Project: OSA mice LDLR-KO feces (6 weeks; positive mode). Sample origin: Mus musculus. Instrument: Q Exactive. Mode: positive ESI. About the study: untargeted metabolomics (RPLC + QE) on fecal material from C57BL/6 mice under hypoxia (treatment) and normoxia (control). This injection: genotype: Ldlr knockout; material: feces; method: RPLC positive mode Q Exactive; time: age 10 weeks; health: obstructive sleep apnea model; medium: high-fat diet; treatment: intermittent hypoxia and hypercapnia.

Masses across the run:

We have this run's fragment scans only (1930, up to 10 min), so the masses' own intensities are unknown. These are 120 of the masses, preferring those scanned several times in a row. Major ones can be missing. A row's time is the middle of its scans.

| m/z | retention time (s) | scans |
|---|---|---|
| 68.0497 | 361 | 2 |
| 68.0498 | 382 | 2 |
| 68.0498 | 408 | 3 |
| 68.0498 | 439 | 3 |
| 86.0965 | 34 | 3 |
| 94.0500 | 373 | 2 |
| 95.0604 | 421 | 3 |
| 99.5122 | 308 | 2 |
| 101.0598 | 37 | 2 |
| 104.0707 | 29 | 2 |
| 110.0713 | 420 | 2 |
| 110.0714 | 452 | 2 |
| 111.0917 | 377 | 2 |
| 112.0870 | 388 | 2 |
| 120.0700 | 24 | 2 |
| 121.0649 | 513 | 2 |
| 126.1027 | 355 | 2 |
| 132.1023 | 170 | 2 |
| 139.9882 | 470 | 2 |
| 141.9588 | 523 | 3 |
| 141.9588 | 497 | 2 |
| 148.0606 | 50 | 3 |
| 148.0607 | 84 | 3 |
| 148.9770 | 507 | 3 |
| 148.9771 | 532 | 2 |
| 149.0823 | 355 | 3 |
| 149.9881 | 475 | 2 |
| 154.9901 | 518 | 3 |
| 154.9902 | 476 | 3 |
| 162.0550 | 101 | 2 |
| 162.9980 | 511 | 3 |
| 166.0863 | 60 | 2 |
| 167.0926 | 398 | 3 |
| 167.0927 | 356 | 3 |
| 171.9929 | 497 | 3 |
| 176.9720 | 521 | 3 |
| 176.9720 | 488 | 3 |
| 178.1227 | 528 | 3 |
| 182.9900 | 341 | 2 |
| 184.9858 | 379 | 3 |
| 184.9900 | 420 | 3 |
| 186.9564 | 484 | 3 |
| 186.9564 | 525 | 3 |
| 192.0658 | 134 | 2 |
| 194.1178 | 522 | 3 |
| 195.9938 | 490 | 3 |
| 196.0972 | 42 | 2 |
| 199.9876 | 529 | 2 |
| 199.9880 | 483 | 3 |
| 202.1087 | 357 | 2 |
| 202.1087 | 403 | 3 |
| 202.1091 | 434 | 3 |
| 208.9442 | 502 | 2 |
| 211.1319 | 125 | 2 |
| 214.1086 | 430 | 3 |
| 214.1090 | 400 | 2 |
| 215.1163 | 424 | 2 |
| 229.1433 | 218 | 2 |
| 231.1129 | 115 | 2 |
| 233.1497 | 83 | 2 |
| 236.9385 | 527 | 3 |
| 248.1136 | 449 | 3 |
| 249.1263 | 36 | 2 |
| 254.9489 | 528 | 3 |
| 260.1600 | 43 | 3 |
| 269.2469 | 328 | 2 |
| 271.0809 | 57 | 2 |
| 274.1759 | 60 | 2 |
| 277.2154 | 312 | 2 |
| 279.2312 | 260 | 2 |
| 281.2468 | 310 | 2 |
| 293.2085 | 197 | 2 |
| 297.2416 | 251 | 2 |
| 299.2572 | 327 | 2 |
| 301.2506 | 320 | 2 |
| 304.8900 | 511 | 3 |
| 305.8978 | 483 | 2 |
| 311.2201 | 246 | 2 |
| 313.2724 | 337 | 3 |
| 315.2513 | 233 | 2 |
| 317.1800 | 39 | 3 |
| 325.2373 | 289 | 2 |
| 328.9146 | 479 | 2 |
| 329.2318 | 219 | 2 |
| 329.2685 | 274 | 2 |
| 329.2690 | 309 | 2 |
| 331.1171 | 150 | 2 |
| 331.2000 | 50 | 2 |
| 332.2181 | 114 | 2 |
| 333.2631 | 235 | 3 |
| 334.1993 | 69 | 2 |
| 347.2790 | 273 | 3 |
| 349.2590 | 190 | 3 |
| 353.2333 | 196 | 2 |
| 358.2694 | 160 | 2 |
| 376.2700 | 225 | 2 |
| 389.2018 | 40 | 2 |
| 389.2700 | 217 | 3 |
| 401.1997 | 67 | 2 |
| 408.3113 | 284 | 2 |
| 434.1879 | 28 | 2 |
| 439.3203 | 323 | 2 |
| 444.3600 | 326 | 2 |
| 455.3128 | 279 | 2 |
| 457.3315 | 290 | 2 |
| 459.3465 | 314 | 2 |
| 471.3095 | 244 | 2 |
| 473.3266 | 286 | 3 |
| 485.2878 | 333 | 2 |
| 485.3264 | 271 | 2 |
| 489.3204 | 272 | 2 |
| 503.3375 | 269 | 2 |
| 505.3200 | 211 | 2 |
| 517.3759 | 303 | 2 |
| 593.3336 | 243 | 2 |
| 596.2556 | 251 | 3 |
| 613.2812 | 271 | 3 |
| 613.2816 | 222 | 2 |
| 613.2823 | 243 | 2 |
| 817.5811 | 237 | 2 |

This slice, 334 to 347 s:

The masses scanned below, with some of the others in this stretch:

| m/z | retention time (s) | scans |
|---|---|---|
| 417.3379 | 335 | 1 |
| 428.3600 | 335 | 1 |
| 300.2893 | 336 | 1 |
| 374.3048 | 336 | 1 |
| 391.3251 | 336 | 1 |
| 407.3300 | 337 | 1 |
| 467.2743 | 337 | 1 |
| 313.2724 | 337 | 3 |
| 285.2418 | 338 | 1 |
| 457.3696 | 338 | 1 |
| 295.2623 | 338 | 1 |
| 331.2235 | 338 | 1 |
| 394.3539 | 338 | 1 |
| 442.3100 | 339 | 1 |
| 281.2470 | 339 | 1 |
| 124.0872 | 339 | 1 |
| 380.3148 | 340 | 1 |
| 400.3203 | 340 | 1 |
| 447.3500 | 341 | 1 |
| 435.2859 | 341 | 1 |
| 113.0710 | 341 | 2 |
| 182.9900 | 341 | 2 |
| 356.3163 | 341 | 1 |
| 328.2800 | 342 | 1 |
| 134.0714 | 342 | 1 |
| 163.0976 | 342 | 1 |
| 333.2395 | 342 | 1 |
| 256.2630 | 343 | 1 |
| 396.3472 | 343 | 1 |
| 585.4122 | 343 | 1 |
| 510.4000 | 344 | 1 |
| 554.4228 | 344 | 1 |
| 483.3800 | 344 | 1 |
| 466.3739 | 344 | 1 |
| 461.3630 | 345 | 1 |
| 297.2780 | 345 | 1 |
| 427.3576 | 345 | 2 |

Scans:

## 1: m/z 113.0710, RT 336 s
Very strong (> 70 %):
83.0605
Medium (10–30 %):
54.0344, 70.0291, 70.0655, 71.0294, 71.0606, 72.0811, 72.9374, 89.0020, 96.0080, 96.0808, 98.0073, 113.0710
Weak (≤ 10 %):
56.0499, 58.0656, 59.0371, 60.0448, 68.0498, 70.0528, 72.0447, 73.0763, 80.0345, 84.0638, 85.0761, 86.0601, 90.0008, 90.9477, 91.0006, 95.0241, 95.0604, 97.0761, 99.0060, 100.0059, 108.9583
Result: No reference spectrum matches. Tentative formulas, best first: C5H9N2O+ 0.60. Top candidate: [M+H]+ of C5H8N2O. If C5H9N2O+: fragments: 95.0604 C5H7N2+, 85.0761 C4H9N2+, 83.0605 C4H7N2+, 71.0606 C3H7N2+, 70.0655 C4H8N+, 70.0291 C3H4NO+, 68.0498 C4H6N+, 60.0448 C2H6NO+, 54.0344 C3H4N+. Precursor loses CH2O to 83.0605, C2H2O to 71.0606, HNCO to 70.0655.

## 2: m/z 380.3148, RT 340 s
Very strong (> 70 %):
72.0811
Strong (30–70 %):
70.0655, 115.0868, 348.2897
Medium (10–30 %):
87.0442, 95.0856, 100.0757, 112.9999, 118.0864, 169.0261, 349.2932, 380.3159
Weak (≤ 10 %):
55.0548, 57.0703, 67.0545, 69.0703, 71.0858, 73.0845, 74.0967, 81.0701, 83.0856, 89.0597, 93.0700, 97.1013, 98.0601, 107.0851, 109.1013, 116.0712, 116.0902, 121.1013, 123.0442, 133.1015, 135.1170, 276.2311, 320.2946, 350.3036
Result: Ion formula probably C23H42NO3+. Estimated probability 0.80.
Peaks: 380.3159 precursor; 350.3036 C22H40NO2+ (CH2O lost); 348.2897 C22H38NO2+ (CH4O lost); 135.1170 C10H15+; 118.0864 C5H12NO2+; 116.0712 C5H10NO2+; 109.1013 C8H13+; 107.0851 C8H11+; 100.0757 C5H10NO+; 98.0601 C5H8NO+; 97.1013 C7H13+; 95.0856 C7H11+; 87.0442 C4H7O2+; 83.0856 C6H11+; 81.0701 C6H9+; 74.0967 C4H12N+; 72.0811 C4H10N+; 70.0655 C4H8N+; 69.0703 C5H9+; 67.0545 C5H7+; 57.0703 C4H9+

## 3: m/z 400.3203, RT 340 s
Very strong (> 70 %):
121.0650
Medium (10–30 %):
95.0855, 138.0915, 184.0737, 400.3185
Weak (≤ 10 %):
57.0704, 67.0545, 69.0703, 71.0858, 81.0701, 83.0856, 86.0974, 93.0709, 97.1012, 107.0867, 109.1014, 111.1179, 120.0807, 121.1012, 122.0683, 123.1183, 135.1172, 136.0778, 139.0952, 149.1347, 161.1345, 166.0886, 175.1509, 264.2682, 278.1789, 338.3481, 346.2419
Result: Tentative: FA 18:2 amide of tyramine (C26H41NO2, [M+H]+).
Peaks: 400.3185 precursor; 264.2682 C18H34N+ (C8H8O2 lost); 138.0915 C8H12NO+; 135.1172 C10H15+; 121.0650 C8H9O+; 109.1014 C8H13+; 107.0867 C8H11+; 97.1012 C7H13+; 95.0855 C7H11+; 93.0709 C7H9+; 86.0974 C5H12N+; 83.0856 C6H11+; 81.0701 C6H9+; 71.0858 C5H11+; 69.0703 C5H9+; 67.0545 C5H7+; 57.0704 C4H9+

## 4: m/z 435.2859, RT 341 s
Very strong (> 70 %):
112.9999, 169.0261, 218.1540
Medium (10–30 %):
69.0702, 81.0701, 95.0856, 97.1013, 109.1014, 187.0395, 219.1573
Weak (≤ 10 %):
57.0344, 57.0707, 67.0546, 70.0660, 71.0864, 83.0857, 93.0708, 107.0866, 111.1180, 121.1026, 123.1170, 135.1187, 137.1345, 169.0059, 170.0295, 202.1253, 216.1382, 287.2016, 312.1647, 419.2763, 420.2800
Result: C22H44O6P+; most likely C22H43O6P as [M+H]+. No structure assigned. Estimated probability 0.93.
Candidates for C22H43O6P [M+H]+, with the chance of each: CCCCCCCCC=CCCCCCCC=COCC(O)COP(=O)(O)OC (in silico): 0.15; other: 0.85
Peaks: 169.0261 C4H10O5P+; 123.1170 C9H15+; 112.9999 CH6O4P+; 109.1014 C8H13+; 97.1013 C7H13+; 95.0856 C7H11+; 83.0857 C6H11+; 81.0701 C6H9+; 69.0702 C5H9+; 67.0546 C5H7+; 57.0707 C4H9+; 57.0344 C3H5O+

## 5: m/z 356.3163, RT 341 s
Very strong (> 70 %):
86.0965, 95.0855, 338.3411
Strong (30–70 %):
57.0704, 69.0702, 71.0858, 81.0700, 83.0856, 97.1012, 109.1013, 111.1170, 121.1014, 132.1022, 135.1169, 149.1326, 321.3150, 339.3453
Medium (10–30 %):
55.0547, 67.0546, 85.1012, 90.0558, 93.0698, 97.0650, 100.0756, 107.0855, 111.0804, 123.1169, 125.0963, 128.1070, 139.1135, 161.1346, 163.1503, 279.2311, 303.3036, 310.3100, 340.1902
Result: C21H42NO3+; most likely C21H41NO3 as [M+H]+. No structure assigned. Estimated probability 0.87.
Peaks: 310.3100 C20H40NO+ (CH2O2 lost); 279.2311 C18H31O2+; 149.1326 C11H17+; 135.1169 C10H15+; 132.1022 C6H14NO2+; 128.1070 C7H14NO+; 125.0963 C8H13O+; 123.1169 C9H15+; 111.1170 C8H15+; 111.0804 C7H11O+; 109.1013 C8H13+; 107.0855 C8H11+; 100.0756 C5H10NO+; 97.1012 C7H13+; 97.0650 C6H9O+; 95.0855 C7H11+; 93.0698 C7H9+; 90.0558 C3H8NO2+; 86.0965 C5H12N+; 85.1012 C6H13+; 83.0856 C6H11+; 81.0700 C6H9+; 71.0858 C5H11+; 69.0702 C5H9+; 67.0546 C5H7+; 57.0704 C4H9+; 55.0547 C4H7+

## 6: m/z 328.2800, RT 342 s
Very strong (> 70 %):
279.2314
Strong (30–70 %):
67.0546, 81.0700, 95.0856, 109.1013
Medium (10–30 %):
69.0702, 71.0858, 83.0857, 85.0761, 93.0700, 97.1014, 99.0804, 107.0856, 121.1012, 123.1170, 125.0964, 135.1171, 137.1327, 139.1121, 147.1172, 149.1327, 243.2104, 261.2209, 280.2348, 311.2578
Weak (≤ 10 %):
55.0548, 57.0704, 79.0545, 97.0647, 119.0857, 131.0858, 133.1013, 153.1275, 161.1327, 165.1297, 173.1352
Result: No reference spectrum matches. No confident formula. Low-mass fragments fit 137.1327 C10H17+, 123.1170 C9H15+, 119.0857 C9H11+, 109.1013 C8H13+, 107.0856 C8H11+, 97.1014 C7H13+, 95.0856 C7H11+, 93.0700 C7H9+, 85.0761 C4H9N2+, 83.0857 C6H11+, 81.0700 C6H9+, 79.0545 C6H7+, 71.0858 C5H11+, 69.0702 C5H9+, 67.0546 C5H7+, 57.0704 C4H9+, 55.0548 C4H7+.

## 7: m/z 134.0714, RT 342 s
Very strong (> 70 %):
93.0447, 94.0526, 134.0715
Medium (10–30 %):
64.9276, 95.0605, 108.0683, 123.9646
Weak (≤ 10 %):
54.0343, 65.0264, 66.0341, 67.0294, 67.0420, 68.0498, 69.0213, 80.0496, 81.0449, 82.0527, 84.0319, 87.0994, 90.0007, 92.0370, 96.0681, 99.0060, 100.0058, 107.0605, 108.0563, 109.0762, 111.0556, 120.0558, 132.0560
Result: Ion formula C7H8N3+; adduct and structure open. Estimated probability 1.00.
Peaks: 134.0715 precursor; 108.0683 C6H8N2+•; 107.0605 C6H7N2+ (HCN lost); 95.0605 C5H7N2+ (C2HN lost); 94.0526 C5H6N2+•; 93.0447 C5H5N2+ (C2H3N lost); 68.0498 C4H6N+ (C3H2N2 lost)

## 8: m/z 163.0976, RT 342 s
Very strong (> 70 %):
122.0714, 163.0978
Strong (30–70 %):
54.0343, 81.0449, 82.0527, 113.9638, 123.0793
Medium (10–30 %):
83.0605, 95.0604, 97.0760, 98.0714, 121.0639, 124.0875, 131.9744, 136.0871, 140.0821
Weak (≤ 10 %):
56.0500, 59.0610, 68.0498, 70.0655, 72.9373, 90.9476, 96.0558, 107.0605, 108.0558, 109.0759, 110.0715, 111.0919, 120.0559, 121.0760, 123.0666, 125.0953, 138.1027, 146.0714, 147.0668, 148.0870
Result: Ion formula C8H11N4+; adduct and structure open. Estimated probability 1.00.
Peaks: 163.0978 precursor; 146.0714 C8H8N3+ (NH3 lost); 136.0871 C7H10N3+ (HCN lost); 124.0875 C6H10N3+ (C2HN lost); 123.0793 C6H9N3+•; 123.0666 C5H7N4+ (C3H4 lost); 122.0714 C6H8N3+ (C2H3N lost); 121.0760 C7H9N2+ (CH2N2 lost); 121.0639 C6H7N3+•; 120.0559 C6H6N3+ (C2H5N lost); 110.0715 C5H8N3+ (C3H3N lost); 109.0759 C6H9N2+ (C2H2N2 lost); 107.0605 C6H7N2+ (C2H4N2 lost); 98.0714 C4H8N3+ (C4H3N lost); 97.0760 C5H9N2+ (C3H2N2 lost); 95.0604 C5H7N2+ (C3H4N2 lost); 83.0605 C4H7N2+ (C4H4N2 lost); 81.0449 C4H5N2+ (C4H6N2 lost); 68.0498 C4H6N+ (C4H5N3 lost); 56.0500 C3H6N+ (C5H5N3 lost); 54.0343 C3H4N+ (C5H7N3 lost)

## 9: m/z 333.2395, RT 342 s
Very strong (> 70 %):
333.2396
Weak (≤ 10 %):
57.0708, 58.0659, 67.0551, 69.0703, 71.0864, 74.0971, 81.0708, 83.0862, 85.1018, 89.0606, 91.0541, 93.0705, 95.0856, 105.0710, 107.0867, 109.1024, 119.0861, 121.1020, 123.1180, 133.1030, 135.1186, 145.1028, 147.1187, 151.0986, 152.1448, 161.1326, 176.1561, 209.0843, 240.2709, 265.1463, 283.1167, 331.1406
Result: A weak lead: FA 18:2;O methyl ester, C19H34O3, [M+Na]+. This ion alone may not settle the call. Estimated probability 0.50.
Peaks: 333.2396 precursor; 176.1561 C13H20+•; 161.1326 C12H17+; 123.1180 C9H15+; 119.0861 C9H11+; 109.1024 C8H13+; 107.0867 C8H11+; 105.0710 C8H9+; 95.0856 C7H11+; 93.0705 C7H9+; 91.0541 C7H7+; 85.1018 C6H13+; 83.0862 C6H11+; 81.0708 C6H9+; 71.0864 C5H11+; 69.0703 C5H9+; 67.0551 C5H7+; 57.0708 C4H9+

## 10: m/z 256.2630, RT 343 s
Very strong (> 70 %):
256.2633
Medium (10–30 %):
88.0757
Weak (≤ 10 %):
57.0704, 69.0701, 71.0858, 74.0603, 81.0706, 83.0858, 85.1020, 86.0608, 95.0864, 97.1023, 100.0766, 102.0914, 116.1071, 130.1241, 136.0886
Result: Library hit: Palmitamide; C16H33NO; [M+H]+; CCCCCCCCCCCCCCCC(N)=O. In shorthand, FA 16:0 amide. Branching and double-bond position are not determined by this spectrum.
Peaks: 256.2633 precursor; 130.1241 C7H16NO+ (C9H18 lost); 116.1071 C6H14NO+ (C10H20 lost); 102.0914 C5H12NO+ (C11H22 lost); 100.0766 C5H10NO+ (C11H24 lost); 97.1023 C7H13+ (C9H21NO lost); 95.0864 C7H11+; 88.0757 C4H10NO+ (C12H24 lost); 86.0608 C4H8NO+ (C12H26 lost); 85.1020 C6H13+ (C10H21NO lost); 83.0858 C6H11+ (C10H23NO lost); 81.0706 C6H9+; 74.0603 C3H8NO+ (C13H26 lost); 71.0858 C5H11+ (C11H23NO lost); 69.0701 C5H9+ (C11H25NO lost); 57.0704 C4H9+ (C12H25NO lost)

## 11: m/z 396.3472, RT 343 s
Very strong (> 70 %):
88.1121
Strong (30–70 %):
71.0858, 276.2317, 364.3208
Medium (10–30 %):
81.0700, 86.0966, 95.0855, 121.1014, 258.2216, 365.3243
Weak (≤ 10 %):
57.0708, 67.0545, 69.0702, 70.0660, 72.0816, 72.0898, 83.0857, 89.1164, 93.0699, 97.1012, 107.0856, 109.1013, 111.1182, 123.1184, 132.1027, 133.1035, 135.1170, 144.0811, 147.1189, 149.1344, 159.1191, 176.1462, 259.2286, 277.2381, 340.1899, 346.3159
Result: C24H46NO3+; most likely C24H45NO3 as [M+H]+. No structure assigned. Estimated probability 0.89.
Peaks: 364.3208 C23H42NO2+ (CH4O lost); 144.0811 C10H10N+; 135.1170 C10H15+; 132.1027 C6H14NO2+; 109.1013 C8H13+; 107.0856 C8H11+; 97.1012 C7H13+; 95.0855 C7H11+; 93.0699 C7H9+; 88.1121 C5H14N+; 86.0966 C5H12N+; 83.0857 C6H11+; 81.0700 C6H9+; 71.0858 C5H11+; 69.0702 C5H9+; 67.0545 C5H7+; 57.0708 C4H9+

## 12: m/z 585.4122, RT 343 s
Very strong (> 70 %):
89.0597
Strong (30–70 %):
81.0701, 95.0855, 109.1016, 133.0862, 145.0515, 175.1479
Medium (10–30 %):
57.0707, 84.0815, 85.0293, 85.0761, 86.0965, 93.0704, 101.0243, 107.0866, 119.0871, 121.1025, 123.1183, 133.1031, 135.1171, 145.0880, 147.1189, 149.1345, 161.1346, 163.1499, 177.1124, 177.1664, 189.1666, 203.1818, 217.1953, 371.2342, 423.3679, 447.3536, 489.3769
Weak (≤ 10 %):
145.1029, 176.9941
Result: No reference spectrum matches. No confident formula. Low-mass fragments fit 135.1171 C10H15+, 109.1016 C8H13+, 107.0866 C8H11+, 95.0855 C7H11+, 93.0704 C7H9+, 89.0597 C4H9O2+, 86.0965 C5H12N+, 85.0761 C4H9N2+, 85.0293 C4H5O2+, 84.0815 C5H10N+, 81.0701 C6H9+, 57.0707 C4H9+. Often a marker: 89.0597 (polyethylene glycol unit), 86.0965 (leucine or isoleucine immonium); isomers are possible.

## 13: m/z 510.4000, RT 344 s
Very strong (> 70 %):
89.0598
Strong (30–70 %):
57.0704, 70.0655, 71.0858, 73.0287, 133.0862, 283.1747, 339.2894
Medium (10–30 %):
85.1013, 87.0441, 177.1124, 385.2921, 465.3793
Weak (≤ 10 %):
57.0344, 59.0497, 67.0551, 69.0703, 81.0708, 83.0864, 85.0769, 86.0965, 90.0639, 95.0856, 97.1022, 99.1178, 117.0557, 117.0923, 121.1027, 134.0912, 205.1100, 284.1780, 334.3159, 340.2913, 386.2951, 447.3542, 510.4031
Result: Ion formula probably C26H56NO8+. Estimated probability 0.58.
Peaks: 510.4031 precursor; 465.3793 C25H53O7+ (CH3NO lost); 283.1747 C12H27O7+; 177.1124 C8H17O4+; 133.0862 C6H13O3+; 117.0923 C6H13O2+; 99.1178 C7H15+; 97.1022 C7H13+; 95.0856 C7H11+; 89.0598 C4H9O2+; 87.0441 C4H7O2+; 85.1013 C6H13+; 83.0864 C6H11+; 81.0708 C6H9+; 73.0287 C3H5O2+; 71.0858 C5H11+; 69.0703 C5H9+; 67.0551 C5H7+; 59.0497 C3H7O+; 57.0704 C4H9+; 57.0344 C3H5O+

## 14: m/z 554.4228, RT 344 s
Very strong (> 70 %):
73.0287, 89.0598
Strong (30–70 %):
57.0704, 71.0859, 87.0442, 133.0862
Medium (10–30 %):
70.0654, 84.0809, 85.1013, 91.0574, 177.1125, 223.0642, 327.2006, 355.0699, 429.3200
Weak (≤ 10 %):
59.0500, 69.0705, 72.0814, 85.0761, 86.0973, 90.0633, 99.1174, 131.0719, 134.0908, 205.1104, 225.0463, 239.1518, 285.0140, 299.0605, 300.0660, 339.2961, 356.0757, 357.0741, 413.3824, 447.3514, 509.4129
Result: Ion formula probably C28H60NO9+. A better scan would help confirm this. Estimated probability 0.72.
Candidates for C28H56O9 [M+NH4]+, with the chance of each: CCCCCCCCCCCCCC(=O)OCCOCCOCCOCCOCCOCCOCCO: 0.16; other: 0.84
Peaks: 327.2006 C14H31O8+; 177.1125 C8H17O4+; 133.0862 C6H13O3+; 99.1174 C7H15+; 89.0598 C4H9O2+; 87.0442 C4H7O2+; 85.1013 C6H13+; 73.0287 C3H5O2+; 71.0859 C5H11+; 59.0500 C3H7O+; 57.0704 C4H9+

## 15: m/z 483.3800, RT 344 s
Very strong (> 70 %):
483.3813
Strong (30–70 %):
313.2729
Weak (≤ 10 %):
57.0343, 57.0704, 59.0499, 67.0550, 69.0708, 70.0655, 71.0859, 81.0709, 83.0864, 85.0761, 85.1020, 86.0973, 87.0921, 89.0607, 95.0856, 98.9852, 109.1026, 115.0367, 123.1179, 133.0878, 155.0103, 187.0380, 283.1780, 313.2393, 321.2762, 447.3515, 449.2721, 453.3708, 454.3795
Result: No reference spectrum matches. Tentative formulas, best first: C27H51N2O5+ 0.45. Precursor loses CH2O to 453.3708. Low-mass fragments fit 95.0856 C7H11+, 89.0607 C4H9O2+, 86.0973 C5H12N+, 85.1020 C6H13+, 85.0761 C4H9N2+, 83.0864 C6H11+, 81.0709 C6H9+, 71.0859 C5H11+, 70.0655 C4H8N+, 69.0708 C5H9+, 57.0704 C4H9+. Often a marker: 70.0655 (proline immonium); isomers are possible.

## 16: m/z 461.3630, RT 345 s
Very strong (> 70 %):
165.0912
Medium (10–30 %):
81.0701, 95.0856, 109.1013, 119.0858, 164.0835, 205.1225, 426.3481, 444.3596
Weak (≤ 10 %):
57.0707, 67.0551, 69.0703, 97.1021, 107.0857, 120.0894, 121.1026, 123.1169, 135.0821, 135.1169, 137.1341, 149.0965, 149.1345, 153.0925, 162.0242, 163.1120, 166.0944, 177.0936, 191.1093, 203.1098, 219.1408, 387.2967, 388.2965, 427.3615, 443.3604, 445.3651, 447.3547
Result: C29H49O4+; most likely C29H48O4 as [M+H]+. No structure assigned. Estimated probability 0.92. Likely class: Prenol lipids.
Candidates for C29H48O4 [M+H]+, with the chance of each: 13'-carboxy-alpha-tocopherol, Cc1c(C)c2c(c(C)c1O)CCC(C)(CCCC(C)CCCC(C)CCCC(C)C(=O)O)O2: 0.43; other: 0.57
Peaks: 444.3596 C29H48O3+•; 426.3481 C29H46O2+•; 205.1225 C13H17O2+; 165.0912 C10H13O2+; 164.0835 C10H12O2+•; 163.1120 C11H15O+; 149.0965 C10H13O+; 135.1169 C10H15+; 123.1169 C9H15+; 119.0858 C9H11+; 109.1013 C8H13+; 107.0857 C8H11+; 95.0856 C7H11+; 81.0701 C6H9+; 69.0703 C5H9+; 57.0707 C4H9+

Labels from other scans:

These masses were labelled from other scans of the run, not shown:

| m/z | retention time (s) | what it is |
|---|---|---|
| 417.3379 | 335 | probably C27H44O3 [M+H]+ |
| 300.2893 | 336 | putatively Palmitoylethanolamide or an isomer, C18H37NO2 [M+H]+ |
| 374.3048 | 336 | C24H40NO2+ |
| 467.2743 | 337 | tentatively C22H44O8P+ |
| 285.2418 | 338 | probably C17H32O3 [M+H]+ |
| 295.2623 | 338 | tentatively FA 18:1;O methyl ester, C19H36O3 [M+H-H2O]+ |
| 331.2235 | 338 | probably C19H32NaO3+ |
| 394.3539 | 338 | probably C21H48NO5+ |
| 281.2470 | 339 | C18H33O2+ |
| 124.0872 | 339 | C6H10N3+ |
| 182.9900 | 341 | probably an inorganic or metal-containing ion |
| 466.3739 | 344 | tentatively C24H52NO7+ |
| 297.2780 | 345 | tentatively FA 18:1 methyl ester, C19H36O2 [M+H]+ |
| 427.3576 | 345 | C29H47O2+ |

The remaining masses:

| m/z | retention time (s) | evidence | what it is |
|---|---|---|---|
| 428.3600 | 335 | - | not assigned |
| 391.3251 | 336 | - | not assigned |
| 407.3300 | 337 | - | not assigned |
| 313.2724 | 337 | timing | probably [M+H]+ of the molecule that gives 295.2623 (tentatively FA 18:1;O methyl ester) |
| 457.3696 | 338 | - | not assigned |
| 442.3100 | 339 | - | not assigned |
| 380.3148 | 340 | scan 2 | tentatively C23H42NO3+ |
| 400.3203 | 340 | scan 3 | tentatively FA 18:2 amide of tyramine or an isomer, C26H41NO2 [M+H]+ |
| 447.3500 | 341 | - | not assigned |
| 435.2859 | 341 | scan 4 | probably C22H43O6P [M+H]+ |
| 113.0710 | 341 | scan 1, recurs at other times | not assigned (perhaps background, or a peak's tail) |
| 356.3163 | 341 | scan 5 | probably C21H41NO3 [M+H]+ |
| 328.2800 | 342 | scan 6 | not assigned |
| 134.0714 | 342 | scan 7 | C7H8N3+ |
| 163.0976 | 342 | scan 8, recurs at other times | C8H11N4+ (perhaps background, or a peak's tail) |
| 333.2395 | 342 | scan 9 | tentatively FA 18:2;O methyl ester, C19H34O3 [M+Na]+ |
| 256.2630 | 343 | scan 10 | putatively Palmitamide or an isomer, C16H33NO [M+H]+, usually a lab contaminant |
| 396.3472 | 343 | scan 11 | probably C24H45NO3 [M+H]+ |
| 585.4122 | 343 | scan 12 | not assigned |
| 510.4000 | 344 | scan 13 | tentatively C26H56NO8+ |
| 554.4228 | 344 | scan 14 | tentatively C28H60NO9+ |
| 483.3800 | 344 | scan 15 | not assigned |
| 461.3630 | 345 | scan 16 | probably C29H48O4 [M+H]+ |

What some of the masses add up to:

- At 338 s, 2 masses probably come from one molecule, tentatively FA 18:1;O methyl ester (C19H36O3): 295.2623 [M+H-H2O]+ and 313.2724 [M+H]+.